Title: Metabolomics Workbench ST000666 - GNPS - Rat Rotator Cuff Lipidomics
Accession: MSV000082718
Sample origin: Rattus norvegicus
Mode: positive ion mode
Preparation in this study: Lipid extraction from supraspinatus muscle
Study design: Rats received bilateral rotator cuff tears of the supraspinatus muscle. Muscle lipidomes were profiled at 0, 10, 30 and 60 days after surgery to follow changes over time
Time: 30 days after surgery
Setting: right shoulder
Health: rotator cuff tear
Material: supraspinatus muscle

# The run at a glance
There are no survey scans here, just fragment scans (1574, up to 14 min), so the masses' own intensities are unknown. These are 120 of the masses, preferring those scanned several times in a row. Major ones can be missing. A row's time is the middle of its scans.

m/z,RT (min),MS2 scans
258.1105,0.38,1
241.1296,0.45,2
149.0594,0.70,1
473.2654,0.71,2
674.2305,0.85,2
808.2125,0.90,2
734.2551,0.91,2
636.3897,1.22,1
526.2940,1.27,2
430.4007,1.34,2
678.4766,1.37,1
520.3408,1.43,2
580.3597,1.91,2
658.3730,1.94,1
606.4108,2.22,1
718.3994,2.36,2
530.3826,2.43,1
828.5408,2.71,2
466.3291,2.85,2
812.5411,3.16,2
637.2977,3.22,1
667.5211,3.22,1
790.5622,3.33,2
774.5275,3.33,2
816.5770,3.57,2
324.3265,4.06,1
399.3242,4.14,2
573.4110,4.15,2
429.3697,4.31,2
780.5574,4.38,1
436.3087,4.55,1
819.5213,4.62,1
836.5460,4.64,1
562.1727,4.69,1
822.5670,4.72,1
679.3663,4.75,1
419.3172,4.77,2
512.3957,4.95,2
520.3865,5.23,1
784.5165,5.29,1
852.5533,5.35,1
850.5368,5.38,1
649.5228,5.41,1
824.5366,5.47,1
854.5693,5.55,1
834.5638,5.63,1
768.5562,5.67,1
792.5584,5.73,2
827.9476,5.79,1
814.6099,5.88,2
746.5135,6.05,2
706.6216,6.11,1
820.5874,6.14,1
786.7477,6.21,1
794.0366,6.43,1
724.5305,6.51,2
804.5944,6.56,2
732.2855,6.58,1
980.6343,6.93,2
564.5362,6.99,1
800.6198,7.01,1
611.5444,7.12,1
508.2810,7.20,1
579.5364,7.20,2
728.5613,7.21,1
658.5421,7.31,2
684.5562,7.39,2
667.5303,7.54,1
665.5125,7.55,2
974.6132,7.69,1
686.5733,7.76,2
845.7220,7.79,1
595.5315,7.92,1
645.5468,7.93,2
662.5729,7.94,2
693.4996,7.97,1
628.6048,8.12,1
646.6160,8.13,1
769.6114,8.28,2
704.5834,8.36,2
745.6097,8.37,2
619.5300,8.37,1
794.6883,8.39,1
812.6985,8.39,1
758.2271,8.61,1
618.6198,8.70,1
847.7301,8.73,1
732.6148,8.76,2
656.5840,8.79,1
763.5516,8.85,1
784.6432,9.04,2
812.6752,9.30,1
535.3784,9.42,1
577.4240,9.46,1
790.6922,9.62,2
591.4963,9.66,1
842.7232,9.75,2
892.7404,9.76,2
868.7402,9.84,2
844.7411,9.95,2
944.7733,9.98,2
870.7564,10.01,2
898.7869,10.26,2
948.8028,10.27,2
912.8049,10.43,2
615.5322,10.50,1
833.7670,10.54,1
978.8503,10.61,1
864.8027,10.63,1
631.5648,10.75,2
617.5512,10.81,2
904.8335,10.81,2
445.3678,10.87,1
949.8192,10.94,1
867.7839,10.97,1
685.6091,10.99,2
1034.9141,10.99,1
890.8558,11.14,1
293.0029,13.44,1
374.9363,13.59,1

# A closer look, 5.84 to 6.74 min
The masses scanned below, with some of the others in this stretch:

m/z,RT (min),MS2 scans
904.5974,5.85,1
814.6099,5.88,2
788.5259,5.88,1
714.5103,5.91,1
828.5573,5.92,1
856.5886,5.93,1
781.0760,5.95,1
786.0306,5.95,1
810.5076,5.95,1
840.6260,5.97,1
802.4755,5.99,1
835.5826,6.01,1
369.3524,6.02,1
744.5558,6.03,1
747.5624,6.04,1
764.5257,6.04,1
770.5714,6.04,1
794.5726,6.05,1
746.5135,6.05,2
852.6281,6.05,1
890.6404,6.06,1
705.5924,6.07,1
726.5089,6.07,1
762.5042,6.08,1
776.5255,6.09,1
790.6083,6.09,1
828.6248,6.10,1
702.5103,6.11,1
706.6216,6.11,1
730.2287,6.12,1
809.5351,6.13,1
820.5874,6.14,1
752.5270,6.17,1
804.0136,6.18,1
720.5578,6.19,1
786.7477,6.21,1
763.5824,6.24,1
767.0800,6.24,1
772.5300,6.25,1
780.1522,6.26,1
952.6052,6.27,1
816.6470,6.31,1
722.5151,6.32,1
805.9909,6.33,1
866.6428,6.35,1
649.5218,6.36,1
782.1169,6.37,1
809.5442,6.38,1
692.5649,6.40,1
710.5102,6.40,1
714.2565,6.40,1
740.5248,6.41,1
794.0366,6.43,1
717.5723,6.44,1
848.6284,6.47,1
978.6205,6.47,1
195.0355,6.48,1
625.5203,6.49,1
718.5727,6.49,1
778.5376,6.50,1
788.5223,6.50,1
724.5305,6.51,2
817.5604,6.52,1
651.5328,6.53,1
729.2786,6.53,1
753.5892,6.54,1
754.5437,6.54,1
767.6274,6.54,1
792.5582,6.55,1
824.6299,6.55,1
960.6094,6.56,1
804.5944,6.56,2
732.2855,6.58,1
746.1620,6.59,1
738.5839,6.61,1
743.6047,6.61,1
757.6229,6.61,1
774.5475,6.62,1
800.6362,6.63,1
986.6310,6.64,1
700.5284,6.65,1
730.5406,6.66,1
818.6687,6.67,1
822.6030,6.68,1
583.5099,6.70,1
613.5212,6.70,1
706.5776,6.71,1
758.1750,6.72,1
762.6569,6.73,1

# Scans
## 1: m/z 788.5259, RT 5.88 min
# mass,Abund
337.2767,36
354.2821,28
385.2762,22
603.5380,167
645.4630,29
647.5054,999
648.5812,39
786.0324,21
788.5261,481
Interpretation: Lipid: PE 40:8 (C45H74NO8P, [M+H]+). Only the total of carbons and double bonds is known.
Peak assignments:
- 788.5261: C45H75NO8P+ (precursor)
- 647.5054: C43H67O4+ (C2H8NO4P lost)
- 603.5380: C39H71O4+ (C6H4NO4P lost)

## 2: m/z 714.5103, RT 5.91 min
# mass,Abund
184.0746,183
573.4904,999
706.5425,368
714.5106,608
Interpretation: Ion formula probably C39H73NO8P+. Likely class: Glycerophospholipids.
Peak assignments:
- 714.5106: C39H73NO8P+ (precursor)
- 573.4904: C37H65O4+ (C2H8NO4P lost)

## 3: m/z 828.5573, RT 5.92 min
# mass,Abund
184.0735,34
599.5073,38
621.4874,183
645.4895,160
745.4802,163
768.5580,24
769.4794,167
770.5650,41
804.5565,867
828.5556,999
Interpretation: Ion formula probably C48H79NO8P+. This scan alone may not settle the call.

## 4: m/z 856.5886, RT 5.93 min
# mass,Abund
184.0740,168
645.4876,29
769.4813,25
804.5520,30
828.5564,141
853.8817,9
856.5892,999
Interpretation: [M+H]+ of PC 42:9, C50H82NO8P (rule-based lipid annotation).
Peak assignments:
- 856.5892: C50H83NO8P+ (precursor)
- 828.5564: C48H79NO8P+ (C2H4 lost)
- 804.5520: C46H79NO8P+ (C4H4 lost)
- 769.4813: C45H70O8P+ (C5H13N lost)

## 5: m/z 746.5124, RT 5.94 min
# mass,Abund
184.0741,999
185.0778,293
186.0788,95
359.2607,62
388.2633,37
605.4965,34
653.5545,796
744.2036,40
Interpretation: Ion formula probably C43H73NO7P+. Likely class: Glycerophospholipids.
Peak assignments:
- 653.5545: C43H73O4+ (NO3P lost)

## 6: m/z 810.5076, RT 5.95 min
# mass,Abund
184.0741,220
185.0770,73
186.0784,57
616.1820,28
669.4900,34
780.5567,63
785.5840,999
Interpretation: Elutes with scan 1, and the two masses fit one molecule, C45H74NO8P, as [M+H]+ there and [M+Na]+ here. That would make the ion C45H74NNaO8P+.

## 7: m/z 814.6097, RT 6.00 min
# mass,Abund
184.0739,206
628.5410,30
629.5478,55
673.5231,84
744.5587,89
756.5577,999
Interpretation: Ion formula probably C44H85N3O8P+. This ion alone may not settle the call.
Peak assignments:
- 756.5577: C42H79NO8P+ (C2H6N2 lost)

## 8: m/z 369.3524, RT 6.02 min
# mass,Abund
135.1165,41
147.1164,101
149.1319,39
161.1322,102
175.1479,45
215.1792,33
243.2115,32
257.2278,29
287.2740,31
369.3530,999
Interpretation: The ion is C27H45+. Likely class: Steroids and steroid derivatives.
Peak assignments:
- 369.3530: C27H45+ (precursor)
- 287.2740: C21H35+ (C6H10 lost)
- 257.2278: C19H29+ (C8H16 lost)
- 243.2115: C18H27+ (C9H18 lost)
- 215.1792: C16H23+ (C11H22 lost)
- 175.1479: C13H19+ (C14H26 lost)
- 161.1322: C12H17+
- 149.1319: C11H17+
- 147.1164: C11H15+
- 135.1165: C10H15+

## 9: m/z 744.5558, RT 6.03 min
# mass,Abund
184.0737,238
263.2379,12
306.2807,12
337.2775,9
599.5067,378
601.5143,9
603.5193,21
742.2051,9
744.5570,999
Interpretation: Ion formula probably C41H79NO8P+. Likely class: Glycerophospholipids.
Peak assignments:
- 744.5570: C41H79NO8P+ (precursor)
- 599.5067: C39H67O4+

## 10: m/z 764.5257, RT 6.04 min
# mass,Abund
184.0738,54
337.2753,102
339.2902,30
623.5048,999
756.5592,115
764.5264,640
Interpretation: The ion is C43H75NO8P+. Likely class: Glycerophospholipids.
Peak assignments:
- 764.5264: C43H75NO8P+ (precursor)
- 623.5048: C41H67O4+ (C2H8NO4P lost)
- 337.2753: C21H37O3+

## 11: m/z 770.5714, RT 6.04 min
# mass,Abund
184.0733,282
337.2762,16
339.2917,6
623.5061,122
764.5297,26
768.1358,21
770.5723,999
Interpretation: Ion formula probably C43H81NO8P+. Likely class: Glycerophospholipids.
Peak assignments:
- 770.5723: C43H81NO8P+ (precursor)
- 623.5061: C41H67O4+

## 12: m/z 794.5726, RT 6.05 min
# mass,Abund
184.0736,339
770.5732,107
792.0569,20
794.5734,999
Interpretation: Likely formula C45H80NO8P ([M+H]+, ion C45H81NO8P+). Likely class: Glycerophospholipids.

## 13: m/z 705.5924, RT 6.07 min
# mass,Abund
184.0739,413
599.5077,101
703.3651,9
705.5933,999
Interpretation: Lipid SM 34:0;O2 (C39H81N2O6P, [M+H]+); chains and positions are not fixed.

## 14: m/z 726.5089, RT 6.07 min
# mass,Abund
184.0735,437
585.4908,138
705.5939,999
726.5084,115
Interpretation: The ion is C40H73NO8P+. This scan alone may not settle the call. Much of the strong signal is not assigned to this ion.

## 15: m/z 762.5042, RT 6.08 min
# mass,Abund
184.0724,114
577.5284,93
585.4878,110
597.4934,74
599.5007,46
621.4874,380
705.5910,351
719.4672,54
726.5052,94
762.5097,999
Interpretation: Ion formula probably C41H74NNaO8P+. This scan alone may not settle the call.
Peak assignments:
- 762.5097: C41H74NNaO8P+ (precursor)
- 719.4672: C39H69NaO8P+ (C2H5N lost)
- 599.5007: C37H68NaO4+ (C4H6NO4P lost)

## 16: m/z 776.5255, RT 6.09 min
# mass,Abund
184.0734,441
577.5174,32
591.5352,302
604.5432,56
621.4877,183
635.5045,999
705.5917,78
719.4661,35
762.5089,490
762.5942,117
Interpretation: Ion formula probably C44H75NO8P+.
Peak assignments:
- 762.5089: C43H73NO8P+ (CH2 lost)
- 635.5045: C42H67O4+ (C2H8NO4P lost)
- 591.5352: C38H71O4+ (C6H4NO4P lost)

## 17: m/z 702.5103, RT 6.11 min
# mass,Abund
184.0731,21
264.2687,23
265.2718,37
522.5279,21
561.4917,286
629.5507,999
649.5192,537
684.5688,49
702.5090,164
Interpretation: The ion is C38H73NO8P+. Much of the strong signal is not assigned to this ion.

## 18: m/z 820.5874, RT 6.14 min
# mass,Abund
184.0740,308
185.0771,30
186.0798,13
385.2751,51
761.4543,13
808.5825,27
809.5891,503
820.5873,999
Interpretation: Ion formula probably C47H83NO8P+.

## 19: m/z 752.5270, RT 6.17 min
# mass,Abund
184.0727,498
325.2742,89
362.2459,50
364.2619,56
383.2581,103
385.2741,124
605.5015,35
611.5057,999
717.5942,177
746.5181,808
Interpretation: Ion formula probably C42H75NO8P+. This scan alone may not settle the call.
Peak assignments:
- 611.5057: C40H67O4+ (C2H8NO4P lost)
- 364.2619: C18H39NO4P+
- 362.2459: C18H37NO4P+
- 325.2742: C20H37O3+

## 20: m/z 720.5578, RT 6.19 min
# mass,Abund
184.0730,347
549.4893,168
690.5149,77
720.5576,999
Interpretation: Likely the lipid PC 31:0 (C39H78NO8P, [M+H]+). This scan alone may not settle the call.
Peak assignments:
- 720.5576: C39H79NO8P+ (precursor)
- 549.4893: C35H65O4+

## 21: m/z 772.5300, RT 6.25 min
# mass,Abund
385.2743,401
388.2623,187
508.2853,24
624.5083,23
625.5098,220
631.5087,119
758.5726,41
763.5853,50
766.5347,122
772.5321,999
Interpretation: Tentatively the lipid PE O-40:9 (C45H74NO7P, [M+H]+).
Peak assignments:
- 772.5321: C45H75NO7P+ (precursor)
- 631.5087: C43H67O3+ (C2H8NO4P lost)
- 508.2853: C27H43NO6P+
- 385.2743: C25H37O3+

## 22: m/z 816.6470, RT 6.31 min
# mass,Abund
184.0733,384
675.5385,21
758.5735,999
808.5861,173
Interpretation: Likely formula C46H90NO8P ([M+H]+, ion C46H91NO8P+). Likely class: Glycerophospholipids.
Peak assignments:
- 758.5735: C42H81NO8P+ (C4H10 lost)

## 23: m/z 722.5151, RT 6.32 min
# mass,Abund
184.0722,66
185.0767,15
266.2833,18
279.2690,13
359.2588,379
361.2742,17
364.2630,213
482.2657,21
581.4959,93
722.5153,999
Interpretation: The ion is C41H73NO7P+. Likely class: Glycerophospholipids.
Peak assignments:
- 722.5153: C41H73NO7P+ (precursor)
- 581.4959: C39H65O3+ (C2H8NO4P lost)
- 482.2657: C25H41NO6P+
- 361.2742: C23H37O3+
- 359.2588: C23H35O3+
- 266.2833: C18H36N+

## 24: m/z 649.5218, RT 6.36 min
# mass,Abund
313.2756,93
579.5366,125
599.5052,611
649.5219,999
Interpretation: Ion formula probably C43H69O4+. This scan alone may not settle the call.
Peak assignments:
- 649.5219: C43H69O4+ (precursor)
- 599.5052: C39H67O4+ (C4H2 lost)
- 313.2756: C19H37O3+

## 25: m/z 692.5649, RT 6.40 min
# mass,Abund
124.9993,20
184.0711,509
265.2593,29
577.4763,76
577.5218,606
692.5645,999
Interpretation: The ion is C38H79NO7P+. Likely class: Glycerophospholipids.
Peak assignments:
- 692.5645: C38H79NO7P+ (precursor)
- 577.5218: C37H69O4+
- 577.4763: C36H66O3P+

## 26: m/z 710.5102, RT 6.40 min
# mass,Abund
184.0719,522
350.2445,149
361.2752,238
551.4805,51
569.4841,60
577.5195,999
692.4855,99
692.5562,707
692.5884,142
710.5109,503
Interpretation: The ion is C40H73NO7P+. Likely class: Glycerophospholipids. This scan alone may not settle the call.
Peak assignments:
- 710.5109: C40H73NO7P+ (precursor)
- 577.5195: C37H69O4+ (C3H4NO3P lost)
- 361.2752: C23H37O3+
- 350.2445: C17H37NO4P+

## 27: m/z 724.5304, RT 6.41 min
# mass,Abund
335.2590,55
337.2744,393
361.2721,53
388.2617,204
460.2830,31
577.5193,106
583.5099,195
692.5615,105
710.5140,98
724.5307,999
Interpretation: Tentatively the lipid PE O-36:5 (C41H74NO7P, [M+H]+).
Peak assignments:
- 724.5307: C41H75NO7P+ (precursor)
- 710.5140: C40H73NO7P+ (CH2 lost)
- 583.5099: C39H67O3+ (C2H8NO4P lost)
- 577.5193: C37H69O4+ (C4H6NO3P lost)
- 460.2830: C23H43NO6P+
- 388.2617: C20H39NO4P+
- 337.2744: C21H37O3+
- 335.2590: C21H35O3+

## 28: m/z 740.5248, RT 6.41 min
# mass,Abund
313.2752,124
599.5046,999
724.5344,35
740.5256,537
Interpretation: Level 3: PE 36:4 | C41H74NO8P | [M+H]+. Only the total of carbons and double bonds is known.
Peak assignments:
- 740.5256: C41H75NO8P+ (precursor)
- 599.5046: C39H67O4+ (C2H8NO4P lost)
- 313.2752: C19H37O3+

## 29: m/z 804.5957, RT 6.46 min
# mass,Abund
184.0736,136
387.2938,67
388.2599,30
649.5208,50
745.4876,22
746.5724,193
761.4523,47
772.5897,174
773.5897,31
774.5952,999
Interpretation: Ion formula probably C47H83NO7P+. This scan alone may not settle the call.

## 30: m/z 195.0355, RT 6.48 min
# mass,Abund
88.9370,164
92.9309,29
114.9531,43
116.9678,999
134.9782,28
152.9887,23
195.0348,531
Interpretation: Likely inorganic or metal-containing ion.

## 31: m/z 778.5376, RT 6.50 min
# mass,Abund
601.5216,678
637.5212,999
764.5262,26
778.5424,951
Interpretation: phosphatidylethanolamine; PE 39:6; C44H76NO8P; [M+H]+.
Peak assignments:
- 778.5424: C44H77NO8P+ (precursor)
- 637.5212: C42H69O4+ (C2H8NO4P lost)
- 601.5216: C39H69O4+ (C5H8NO4P lost)

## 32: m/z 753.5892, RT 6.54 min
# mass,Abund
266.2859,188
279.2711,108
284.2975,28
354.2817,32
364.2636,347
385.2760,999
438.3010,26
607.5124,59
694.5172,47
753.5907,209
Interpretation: Tentatively the lipid SM 36:1;O2 (C41H83N2O6P, [M+Na]+).
Peak assignments:
- 753.5907: C41H83N2NaO6P+ (precursor)
- 694.5172: C38H74NNaO6P+ (C3H9N lost)
- 266.2859: C18H36N+

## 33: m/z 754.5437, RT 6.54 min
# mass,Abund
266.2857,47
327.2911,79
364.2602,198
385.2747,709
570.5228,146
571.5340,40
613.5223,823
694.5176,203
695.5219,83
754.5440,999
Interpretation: Lipid: PE 37:4 (C42H76NO8P, [M+H]+).
Peak assignments:
- 754.5440: C42H77NO8P+ (precursor)
- 694.5176: C40H73NO6P+ (C2H4O2 lost)
- 613.5223: C40H69O4+ (C2H8NO4P lost)
- 385.2747: C25H37O3+
- 364.2602: C18H39NO4P+
- 327.2911: C20H39O3+
- 266.2857: C18H36N+

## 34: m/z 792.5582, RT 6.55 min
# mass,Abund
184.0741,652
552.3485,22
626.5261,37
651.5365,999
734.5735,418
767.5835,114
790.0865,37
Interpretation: Ion formula probably C45H79NO8P+. Likely class: Glycerophospholipids. This scan alone may not settle the call.
Peak assignments:
- 651.5365: C43H71O4+ (C2H8NO4P lost)

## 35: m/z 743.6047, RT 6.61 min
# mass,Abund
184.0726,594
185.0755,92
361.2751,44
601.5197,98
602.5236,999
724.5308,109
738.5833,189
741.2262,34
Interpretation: SM 37:2;O2, C42H83N2O6P, [M+H]+; sphingomyelin by its class-specific fragments. Only the total of carbons and double bonds is known.
Peak assignments:
- 361.2751: C23H37O3+

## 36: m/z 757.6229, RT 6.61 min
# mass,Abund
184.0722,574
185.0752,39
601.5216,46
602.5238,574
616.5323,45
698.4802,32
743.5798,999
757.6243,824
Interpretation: Level 3: SM 38:2;O2 | C43H85N2O6P | [M+H]+.

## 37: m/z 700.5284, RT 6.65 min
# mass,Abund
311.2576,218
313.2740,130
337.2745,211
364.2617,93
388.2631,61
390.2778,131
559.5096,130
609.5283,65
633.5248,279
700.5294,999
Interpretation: Likely formula C39H74NO7P ([M+H]+, ion C39H75NO7P+). Likely class: Glycerophospholipids.
Peak assignments:
- 700.5294: C39H75NO7P+ (precursor)
- 633.5248: C36H74O6P+ (C3HNO lost)
- 559.5096: C37H67O3+ (C2H8NO4P lost)
- 390.2778: C20H41NO4P+
- 388.2631: C20H39NO4P+
- 364.2617: C18H39NO4P+
- 337.2745: C21H37O3+
- 313.2740: C19H37O3+
- 311.2576: C19H35O3+

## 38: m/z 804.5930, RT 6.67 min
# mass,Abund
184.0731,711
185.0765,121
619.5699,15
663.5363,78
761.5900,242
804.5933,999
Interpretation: Ion formula probably C47H83NO7P+. Likely class: Glycerophospholipids.
Peak assignments:
- 804.5933: C47H83NO7P+ (precursor)
- 761.5900: C46H82O6P+ (HNCO lost)

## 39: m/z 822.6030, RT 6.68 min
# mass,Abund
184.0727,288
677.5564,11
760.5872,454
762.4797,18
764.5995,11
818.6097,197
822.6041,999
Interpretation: Ion formula probably C47H85NO8P+.

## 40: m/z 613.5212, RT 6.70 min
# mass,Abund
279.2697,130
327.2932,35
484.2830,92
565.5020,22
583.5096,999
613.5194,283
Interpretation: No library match. Formula candidates: C40H69O4+ 0.71. Top candidate: [M+H]+ of C40H68O4. Under C40H69O4+: assigned ions: 583.5096 C39H67O3+, 279.2697 C19H35O+. Losses from the precursor: CH2O to 583.5096.

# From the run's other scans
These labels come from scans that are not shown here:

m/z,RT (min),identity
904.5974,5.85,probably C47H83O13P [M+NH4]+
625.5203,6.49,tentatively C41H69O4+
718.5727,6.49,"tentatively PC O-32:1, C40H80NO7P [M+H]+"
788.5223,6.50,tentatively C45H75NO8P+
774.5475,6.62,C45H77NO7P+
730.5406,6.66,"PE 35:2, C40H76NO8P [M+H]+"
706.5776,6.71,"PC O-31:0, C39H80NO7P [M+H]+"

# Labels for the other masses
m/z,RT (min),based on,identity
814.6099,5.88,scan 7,tentatively C44H85N3O8P+
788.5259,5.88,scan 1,"PE 40:8, C45H74NO8P [M+H]+"
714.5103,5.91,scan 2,tentatively C39H73NO8P+
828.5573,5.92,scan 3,tentatively C48H79NO8P+
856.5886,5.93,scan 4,"PC 42:9, C50H82NO8P [M+H]+"
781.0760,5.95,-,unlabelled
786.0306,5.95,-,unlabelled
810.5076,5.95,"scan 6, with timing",probably [M+Na]+ of the molecule that gives 788.5259 (PE 40:8)
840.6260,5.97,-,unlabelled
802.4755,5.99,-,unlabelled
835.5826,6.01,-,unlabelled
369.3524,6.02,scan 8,C27H45+
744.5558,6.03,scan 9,tentatively C41H79NO8P+
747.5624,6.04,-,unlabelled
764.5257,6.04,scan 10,C43H75NO8P+
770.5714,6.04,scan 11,tentatively C43H81NO8P+
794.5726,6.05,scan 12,probably C45H80NO8P [M+H]+
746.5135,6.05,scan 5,tentatively C43H73NO7P+
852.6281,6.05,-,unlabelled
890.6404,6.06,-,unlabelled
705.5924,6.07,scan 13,"SM 34:0;O2, C39H81N2O6P [M+H]+"
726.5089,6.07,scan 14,probably C40H73NO8P+ (the spectrum may be mixed)
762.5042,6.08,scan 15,tentatively C41H74NNaO8P+
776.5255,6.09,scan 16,tentatively C44H75NO8P+
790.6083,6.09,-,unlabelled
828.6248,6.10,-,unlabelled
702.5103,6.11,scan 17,probably C38H73NO8P+ (the spectrum may be mixed)
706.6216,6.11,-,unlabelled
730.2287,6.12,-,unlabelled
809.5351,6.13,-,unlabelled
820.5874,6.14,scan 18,tentatively C47H83NO8P+
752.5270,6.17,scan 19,tentatively C42H75NO8P+
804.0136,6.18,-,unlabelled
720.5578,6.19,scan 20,"likely PC 31:0, C39H78NO8P [M+H]+"
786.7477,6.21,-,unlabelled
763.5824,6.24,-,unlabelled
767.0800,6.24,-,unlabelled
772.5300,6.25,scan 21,"tentatively PE O-40:9, C45H74NO7P [M+H]+"
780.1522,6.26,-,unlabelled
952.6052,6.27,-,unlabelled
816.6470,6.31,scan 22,probably C46H90NO8P [M+H]+
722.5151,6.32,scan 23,C41H73NO7P+
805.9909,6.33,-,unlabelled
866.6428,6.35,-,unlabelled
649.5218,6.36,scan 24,tentatively C43H69O4+
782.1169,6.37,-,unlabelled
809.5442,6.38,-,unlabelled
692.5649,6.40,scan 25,C38H79NO7P+
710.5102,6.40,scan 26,probably C40H73NO7P+
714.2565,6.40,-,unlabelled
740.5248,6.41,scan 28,"PE 36:4, C41H74NO8P [M+H]+"
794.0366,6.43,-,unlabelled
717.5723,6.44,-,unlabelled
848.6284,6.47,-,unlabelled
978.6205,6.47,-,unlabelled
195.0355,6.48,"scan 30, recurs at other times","probably an inorganic or metal-containing ion (perhaps background, or a peak's tail)"
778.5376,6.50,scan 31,"PE 39:6, C44H76NO8P [M+H]+"
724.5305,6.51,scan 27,"tentatively PE O-36:5, C41H74NO7P [M+H]+"
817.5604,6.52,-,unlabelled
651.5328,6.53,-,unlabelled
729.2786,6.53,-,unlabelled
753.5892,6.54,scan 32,"tentatively SM 36:1;O2, C41H83N2O6P [M+Na]+"
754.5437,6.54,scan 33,"PE 37:4, C42H76NO8P [M+H]+"
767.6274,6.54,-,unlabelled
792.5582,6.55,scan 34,tentatively C45H79NO8P+
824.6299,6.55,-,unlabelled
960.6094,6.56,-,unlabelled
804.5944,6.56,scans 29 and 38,tentatively C47H83NO7P+
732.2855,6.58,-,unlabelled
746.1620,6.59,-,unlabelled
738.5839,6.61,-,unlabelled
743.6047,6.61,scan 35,"SM 37:2;O2, C42H83N2O6P [M+H]+"
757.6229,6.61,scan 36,"SM 38:2;O2, C43H85N2O6P [M+H]+"
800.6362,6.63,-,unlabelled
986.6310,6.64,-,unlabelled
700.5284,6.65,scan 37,probably C39H74NO7P [M+H]+
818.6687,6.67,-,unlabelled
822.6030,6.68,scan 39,tentatively C47H85NO8P+
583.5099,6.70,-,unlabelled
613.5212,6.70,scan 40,unlabelled
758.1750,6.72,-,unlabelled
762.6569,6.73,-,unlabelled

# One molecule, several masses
- At 5.88 min, 2 masses probably come from one molecule, PE 40:8 (C45H74NO8P): 788.5259 [M+H]+ and 810.5076 [M+Na]+.